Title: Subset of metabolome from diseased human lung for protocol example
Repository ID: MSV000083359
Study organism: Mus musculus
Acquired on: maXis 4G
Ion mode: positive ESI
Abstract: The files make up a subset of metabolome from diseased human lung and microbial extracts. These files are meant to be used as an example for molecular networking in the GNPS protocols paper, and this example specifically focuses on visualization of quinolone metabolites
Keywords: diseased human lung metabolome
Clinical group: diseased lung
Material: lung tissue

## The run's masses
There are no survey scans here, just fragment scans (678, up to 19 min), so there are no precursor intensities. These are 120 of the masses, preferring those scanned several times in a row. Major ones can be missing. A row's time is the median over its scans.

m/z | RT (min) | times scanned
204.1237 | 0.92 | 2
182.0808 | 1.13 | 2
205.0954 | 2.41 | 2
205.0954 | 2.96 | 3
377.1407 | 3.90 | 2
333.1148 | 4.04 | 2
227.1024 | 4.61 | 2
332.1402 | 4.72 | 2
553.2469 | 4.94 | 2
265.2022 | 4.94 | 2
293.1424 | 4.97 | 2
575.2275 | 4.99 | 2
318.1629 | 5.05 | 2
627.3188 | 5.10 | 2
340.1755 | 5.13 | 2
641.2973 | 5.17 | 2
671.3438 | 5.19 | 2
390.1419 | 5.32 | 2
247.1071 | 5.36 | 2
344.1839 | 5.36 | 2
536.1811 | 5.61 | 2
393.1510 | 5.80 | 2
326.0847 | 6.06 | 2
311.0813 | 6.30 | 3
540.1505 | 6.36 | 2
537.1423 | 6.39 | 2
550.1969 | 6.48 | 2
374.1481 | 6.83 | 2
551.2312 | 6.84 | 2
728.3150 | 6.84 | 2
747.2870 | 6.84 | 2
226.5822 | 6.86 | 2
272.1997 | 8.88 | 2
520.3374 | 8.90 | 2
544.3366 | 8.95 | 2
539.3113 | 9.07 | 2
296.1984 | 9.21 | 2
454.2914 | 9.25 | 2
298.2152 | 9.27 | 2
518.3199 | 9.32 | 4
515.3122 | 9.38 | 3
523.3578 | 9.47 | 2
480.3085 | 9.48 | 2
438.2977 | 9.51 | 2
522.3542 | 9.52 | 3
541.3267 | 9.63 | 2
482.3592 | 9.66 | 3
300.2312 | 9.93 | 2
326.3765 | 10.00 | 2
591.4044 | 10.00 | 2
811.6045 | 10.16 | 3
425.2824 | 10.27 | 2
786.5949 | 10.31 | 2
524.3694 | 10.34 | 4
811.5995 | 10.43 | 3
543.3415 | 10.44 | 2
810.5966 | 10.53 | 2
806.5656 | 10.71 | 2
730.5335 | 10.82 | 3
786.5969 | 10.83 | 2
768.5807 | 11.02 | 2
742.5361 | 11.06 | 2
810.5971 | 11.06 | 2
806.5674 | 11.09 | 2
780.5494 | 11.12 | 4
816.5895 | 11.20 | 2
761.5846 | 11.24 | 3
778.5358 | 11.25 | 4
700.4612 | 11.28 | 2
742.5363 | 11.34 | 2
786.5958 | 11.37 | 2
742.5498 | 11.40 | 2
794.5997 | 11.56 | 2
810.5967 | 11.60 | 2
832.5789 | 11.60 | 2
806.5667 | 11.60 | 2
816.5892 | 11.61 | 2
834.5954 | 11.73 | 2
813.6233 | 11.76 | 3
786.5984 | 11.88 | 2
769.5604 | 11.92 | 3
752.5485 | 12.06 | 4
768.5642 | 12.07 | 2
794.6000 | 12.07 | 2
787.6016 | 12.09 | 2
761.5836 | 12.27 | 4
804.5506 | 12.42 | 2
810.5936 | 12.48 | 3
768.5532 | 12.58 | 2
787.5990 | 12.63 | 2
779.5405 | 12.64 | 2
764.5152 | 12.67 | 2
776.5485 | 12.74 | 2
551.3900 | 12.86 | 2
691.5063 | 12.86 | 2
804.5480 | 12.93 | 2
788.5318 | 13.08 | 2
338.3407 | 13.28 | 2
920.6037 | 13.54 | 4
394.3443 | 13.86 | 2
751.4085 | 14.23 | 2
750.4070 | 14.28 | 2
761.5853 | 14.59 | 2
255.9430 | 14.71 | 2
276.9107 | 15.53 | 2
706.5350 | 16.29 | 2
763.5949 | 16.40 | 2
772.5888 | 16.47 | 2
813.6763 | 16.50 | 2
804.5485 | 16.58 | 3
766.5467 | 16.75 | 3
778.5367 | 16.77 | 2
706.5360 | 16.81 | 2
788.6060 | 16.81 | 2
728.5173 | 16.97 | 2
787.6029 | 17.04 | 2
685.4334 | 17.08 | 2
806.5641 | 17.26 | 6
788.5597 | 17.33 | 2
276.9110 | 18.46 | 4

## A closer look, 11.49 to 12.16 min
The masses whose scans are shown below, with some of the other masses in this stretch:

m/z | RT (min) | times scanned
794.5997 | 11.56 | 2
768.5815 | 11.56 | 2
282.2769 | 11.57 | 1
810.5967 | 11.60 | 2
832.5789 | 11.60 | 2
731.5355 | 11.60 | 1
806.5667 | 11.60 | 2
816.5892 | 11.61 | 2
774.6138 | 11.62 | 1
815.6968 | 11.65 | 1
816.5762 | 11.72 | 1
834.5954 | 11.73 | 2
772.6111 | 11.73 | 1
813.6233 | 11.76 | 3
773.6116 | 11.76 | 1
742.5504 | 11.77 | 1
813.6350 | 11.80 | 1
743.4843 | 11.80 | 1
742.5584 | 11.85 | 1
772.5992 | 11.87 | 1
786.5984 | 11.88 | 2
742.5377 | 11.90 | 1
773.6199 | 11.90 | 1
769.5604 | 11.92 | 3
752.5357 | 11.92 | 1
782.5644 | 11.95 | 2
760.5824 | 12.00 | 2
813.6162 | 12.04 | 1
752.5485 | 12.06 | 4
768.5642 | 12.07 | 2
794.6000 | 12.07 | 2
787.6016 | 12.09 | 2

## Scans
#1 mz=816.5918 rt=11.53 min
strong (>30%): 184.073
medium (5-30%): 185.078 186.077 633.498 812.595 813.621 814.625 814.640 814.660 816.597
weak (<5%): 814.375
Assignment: Tentative composition C46H84NNaO7P+. This ion alone may not settle the call. (p = 0.66)

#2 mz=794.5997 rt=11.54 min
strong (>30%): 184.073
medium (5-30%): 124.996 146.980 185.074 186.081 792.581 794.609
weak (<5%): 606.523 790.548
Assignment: Ion C46H85NO7P+, likely [M+H]+ of C46H84NO7P; structure open. (p = 0.79) Class: Glycerophospholipids.

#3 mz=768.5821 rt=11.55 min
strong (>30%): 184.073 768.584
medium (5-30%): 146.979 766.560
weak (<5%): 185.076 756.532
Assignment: Tentative composition C44H83NO7P+. A better scan would help confirm this. (p = 0.70)

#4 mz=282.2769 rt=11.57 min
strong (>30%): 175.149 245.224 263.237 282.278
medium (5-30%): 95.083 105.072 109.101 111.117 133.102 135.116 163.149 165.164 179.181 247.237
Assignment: Low-mass fragments fit 165.164 C12H21+, 111.117 C8H15+, 109.101 C8H13+. Candidate ion formulas, none certain: C18H36NO+, score 0.27.

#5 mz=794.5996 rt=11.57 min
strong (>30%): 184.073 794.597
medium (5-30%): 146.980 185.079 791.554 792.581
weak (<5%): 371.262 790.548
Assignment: Probably PC O-38:5, C46H84NO7P, as [M+H]+. (p = 0.72)

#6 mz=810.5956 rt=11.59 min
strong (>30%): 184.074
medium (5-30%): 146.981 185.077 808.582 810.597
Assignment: Ion C46H85NO8P+, likely [M+H]+ of C46H84NO8P; structure open. (p = 0.94) Class: Glycerophospholipids.

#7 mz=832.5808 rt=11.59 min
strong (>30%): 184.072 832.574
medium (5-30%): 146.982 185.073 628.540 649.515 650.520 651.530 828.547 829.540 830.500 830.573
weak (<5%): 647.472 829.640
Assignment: Appears at about the same time as scan 6, and the two masses fit one molecule, C46H84NO8P, as [M+H]+ there and [M+Na]+ here. The ion is then C46H84NNaO8P+.
Fragment ions: 146.982 C2H5NaO4P+; 832.574 C46H84NNaO8P+ precursor

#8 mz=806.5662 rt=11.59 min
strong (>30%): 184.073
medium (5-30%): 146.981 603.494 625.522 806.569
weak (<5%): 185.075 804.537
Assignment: Ion C46H81NO8P+, likely [M+H]+ of C46H80NO8P; structure open. (p = 0.91) Class: Glycerophospholipids.

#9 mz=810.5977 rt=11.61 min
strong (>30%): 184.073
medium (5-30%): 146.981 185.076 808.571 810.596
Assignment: Ion C46H85NO8P+, likely [M+H]+ of C46H84NO8P; structure open. (p = 0.94)

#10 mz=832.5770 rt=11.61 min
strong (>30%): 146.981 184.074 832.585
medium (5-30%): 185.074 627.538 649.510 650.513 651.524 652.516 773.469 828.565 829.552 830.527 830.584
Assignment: Comes out with scan 6, and the two masses fit one molecule, C46H84NO8P, as [M+H]+ there and [M+Na]+ here. That would make the ion C46H84NNaO8P+.
Fragment ions: 146.981 C2H5NaO4P+; 832.585 C46H84NNaO8P+ precursor

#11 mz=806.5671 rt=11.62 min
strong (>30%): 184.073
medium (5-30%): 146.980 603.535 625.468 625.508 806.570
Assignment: Ion C46H81NO8P+, likely [M+H]+ of C46H80NO8P; structure open. (p = 0.88).
Fragment ions: 603.535 C39H71O4+; 806.570 C46H81NO8P+ precursor

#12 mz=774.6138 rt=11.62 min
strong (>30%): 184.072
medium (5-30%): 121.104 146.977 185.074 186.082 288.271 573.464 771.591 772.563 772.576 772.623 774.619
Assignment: Tentative composition C42H85N3O7P+. (p = 0.51).
Fragment ions: 288.271 C20H34N+; 573.464 C33H66O5P+; 774.619 C42H85N3O7P+ precursor

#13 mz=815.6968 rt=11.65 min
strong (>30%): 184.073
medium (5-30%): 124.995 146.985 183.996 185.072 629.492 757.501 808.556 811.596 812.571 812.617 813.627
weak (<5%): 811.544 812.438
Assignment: Ion C47H96N2O6P+, likely [M+H]+ of C47H95N2O6P; structure open. (p = 1.00). Class: Sphingolipids.
Fragment ions: 146.985 C4H4O4P+; 629.492 C36H70O6P+

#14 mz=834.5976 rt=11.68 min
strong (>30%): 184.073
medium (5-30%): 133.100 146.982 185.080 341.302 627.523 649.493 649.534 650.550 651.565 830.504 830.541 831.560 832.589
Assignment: Ion C48H85NO8P+, likely [M+H]+ of C48H84NO8P; structure open. (p = 0.73).
Fragment ions: 133.100 C10H13+; 146.982 C4H4O4P+; 185.080 C9H13O4+; 341.302 C21H41O3+; 649.493 C39H70O5P+

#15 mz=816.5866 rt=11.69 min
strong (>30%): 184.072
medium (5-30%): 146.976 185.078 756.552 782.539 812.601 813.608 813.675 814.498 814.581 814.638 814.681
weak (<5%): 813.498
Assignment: Tentative composition C48H83NO7P+. This ion alone may not settle the call. (p = 0.83).
Fragment ions: 782.539 C47H77NO6P+

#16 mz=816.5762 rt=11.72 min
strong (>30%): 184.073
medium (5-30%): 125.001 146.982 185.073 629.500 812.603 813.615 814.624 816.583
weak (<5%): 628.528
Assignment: A weak lead: PC 36:3;O2, C44H82NO10P, [M+H]+. (p = 0.58).
Fragment ions: 628.528 C40H70NO4+

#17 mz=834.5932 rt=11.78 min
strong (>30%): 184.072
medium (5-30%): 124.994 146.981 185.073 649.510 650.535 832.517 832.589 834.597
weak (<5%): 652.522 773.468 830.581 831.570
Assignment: Lipid PC 40:6 (C48H84NO8P, [M+H]+); chains and positions are not fixed. (p = 0.91)

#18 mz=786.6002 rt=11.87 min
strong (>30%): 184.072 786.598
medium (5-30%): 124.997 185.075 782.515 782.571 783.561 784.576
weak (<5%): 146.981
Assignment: Ion formula C44H85NO8P+; adduct and structure open. (p = 1.00) Class: Glycerophospholipids.

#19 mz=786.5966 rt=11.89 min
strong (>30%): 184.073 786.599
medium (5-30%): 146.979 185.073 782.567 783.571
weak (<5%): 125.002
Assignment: Ion formula C44H85NO8P+; adduct and structure open. (p = 1.00)

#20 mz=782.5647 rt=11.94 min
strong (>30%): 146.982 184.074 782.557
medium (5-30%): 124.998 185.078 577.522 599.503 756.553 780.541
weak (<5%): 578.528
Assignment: Ion formula C42H82NNaO8P+; adduct and structure open. (p = 0.97). Class: Glycerophospholipids.
Fragment ions: 146.982 C2H5NaO4P+; 577.522 C37H69O4+; 782.557 C42H82NNaO8P+ precursor

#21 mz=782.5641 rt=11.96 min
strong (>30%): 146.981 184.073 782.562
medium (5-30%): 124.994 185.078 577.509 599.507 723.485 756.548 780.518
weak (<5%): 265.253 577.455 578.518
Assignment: Ion formula C42H82NNaO8P+; adduct and structure open. (p = 0.97). Class: Glycerophospholipids.
Fragment ions: 146.981 C2H5NaO4P+; 723.485 C39H73NaO8P+ (C3H9N lost); 782.562 C42H82NNaO8P+ precursor

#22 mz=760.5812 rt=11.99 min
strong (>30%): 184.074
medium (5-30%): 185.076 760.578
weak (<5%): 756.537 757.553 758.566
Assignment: Ion C42H83NO8P+, likely [M+H]+ of C42H82NO8P; structure open. (p = 0.96) Class: Glycerophospholipids.

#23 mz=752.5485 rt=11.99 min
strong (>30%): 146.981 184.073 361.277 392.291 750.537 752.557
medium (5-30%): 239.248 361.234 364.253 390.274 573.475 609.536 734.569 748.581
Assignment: Tentative composition C43H79NO7P+.
Fragment ions: 361.234 C22H33O4+; 609.536 C38H74O3P+; 752.557 C43H79NO7P+ precursor

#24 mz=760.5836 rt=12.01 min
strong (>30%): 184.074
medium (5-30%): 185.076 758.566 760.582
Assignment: Ion C42H83NO8P+, likely [M+H]+ of C42H82NO8P; structure open. (p = 0.96) Class: Glycerophospholipids.

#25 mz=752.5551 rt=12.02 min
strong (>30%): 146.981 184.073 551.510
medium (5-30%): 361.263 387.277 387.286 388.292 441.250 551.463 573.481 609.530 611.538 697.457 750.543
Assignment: Tentative composition C43H79NO7P+. (p = 0.76). Class: Glycerophospholipids.
Fragment ions: 387.286 C25H39O3+; 388.292 C21H43NO3P+; 611.538 C41H71O3+

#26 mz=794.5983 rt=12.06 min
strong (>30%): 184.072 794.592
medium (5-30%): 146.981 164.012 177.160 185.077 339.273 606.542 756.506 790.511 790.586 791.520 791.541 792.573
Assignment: Tentative composition C46H85NO7P+. (p = 0.63)

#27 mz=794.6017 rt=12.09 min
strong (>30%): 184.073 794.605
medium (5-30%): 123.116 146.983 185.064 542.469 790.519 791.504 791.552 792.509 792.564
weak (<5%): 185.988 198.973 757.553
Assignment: Ion C46H85NO7P+, likely [M+H]+ of C46H84NO7P; structure open. (p = 0.88). Class: Glycerophospholipids.
Fragment ions: 123.116 C9H15+; 146.983 C4H4O4P+; 542.469 C32H65NO3P+; 794.605 C46H85NO7P+ precursor

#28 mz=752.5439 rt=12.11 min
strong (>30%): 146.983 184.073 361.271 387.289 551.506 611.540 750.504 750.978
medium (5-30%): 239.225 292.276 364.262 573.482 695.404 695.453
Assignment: Unknown.

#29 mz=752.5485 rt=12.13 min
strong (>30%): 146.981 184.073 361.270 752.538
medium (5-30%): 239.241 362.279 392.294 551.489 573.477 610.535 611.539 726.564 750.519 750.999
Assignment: Tentative composition C43H79NO7P+. A better scan would help confirm this. (p = 0.65).
Fragment ions: 361.270 C23H37O3+; 362.279 C19H41NO3P+; 611.539 C41H71O3+

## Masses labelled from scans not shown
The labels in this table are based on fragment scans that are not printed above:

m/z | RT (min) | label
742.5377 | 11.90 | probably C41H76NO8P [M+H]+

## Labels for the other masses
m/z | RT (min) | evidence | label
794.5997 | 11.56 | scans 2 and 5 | likely PC O-38:5, C46H84NO7P [M+H]+
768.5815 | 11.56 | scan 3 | tentatively C44H83NO7P+
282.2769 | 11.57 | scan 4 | unassigned
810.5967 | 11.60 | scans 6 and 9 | probably C46H84NO8P [M+H]+
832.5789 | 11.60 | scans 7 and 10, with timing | probably [M+Na]+ of the molecule that gives 810.5967 (C46H84NO8P)
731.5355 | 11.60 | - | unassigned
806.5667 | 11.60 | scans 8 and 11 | probably C46H80NO8P [M+H]+
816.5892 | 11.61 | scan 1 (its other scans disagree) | tentatively C46H84NNaO7P+
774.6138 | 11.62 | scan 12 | tentatively C42H85N3O7P+
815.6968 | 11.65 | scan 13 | probably C47H95N2O6P [M+H]+
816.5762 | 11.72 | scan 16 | tentatively PC 36:3;O2, C44H82NO10P [M+H]+
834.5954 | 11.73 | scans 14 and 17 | PC 40:6, C48H84NO8P [M+H]+
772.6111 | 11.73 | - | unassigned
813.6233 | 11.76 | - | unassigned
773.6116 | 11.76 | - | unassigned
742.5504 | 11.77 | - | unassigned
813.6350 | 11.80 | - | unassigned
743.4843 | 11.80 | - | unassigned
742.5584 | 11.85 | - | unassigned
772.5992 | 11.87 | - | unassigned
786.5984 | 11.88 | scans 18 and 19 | C44H85NO8P+
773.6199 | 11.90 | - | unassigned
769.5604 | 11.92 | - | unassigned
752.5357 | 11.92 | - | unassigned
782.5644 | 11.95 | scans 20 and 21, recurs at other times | C42H82NNaO8P+ (perhaps background, or a peak's tail)
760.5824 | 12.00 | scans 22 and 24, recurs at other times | probably C42H82NO8P [M+H]+ (perhaps background, or a peak's tail)
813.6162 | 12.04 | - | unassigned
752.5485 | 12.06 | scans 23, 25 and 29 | tentatively C43H79NO7P+
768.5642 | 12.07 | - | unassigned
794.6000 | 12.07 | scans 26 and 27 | probably C46H84NO7P [M+H]+
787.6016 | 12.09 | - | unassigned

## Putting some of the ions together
- At 11.60 min, 2 masses probably come from one molecule, C46H84NO8P: 810.5967 [M+H]+ and 832.5789 [M+Na]+.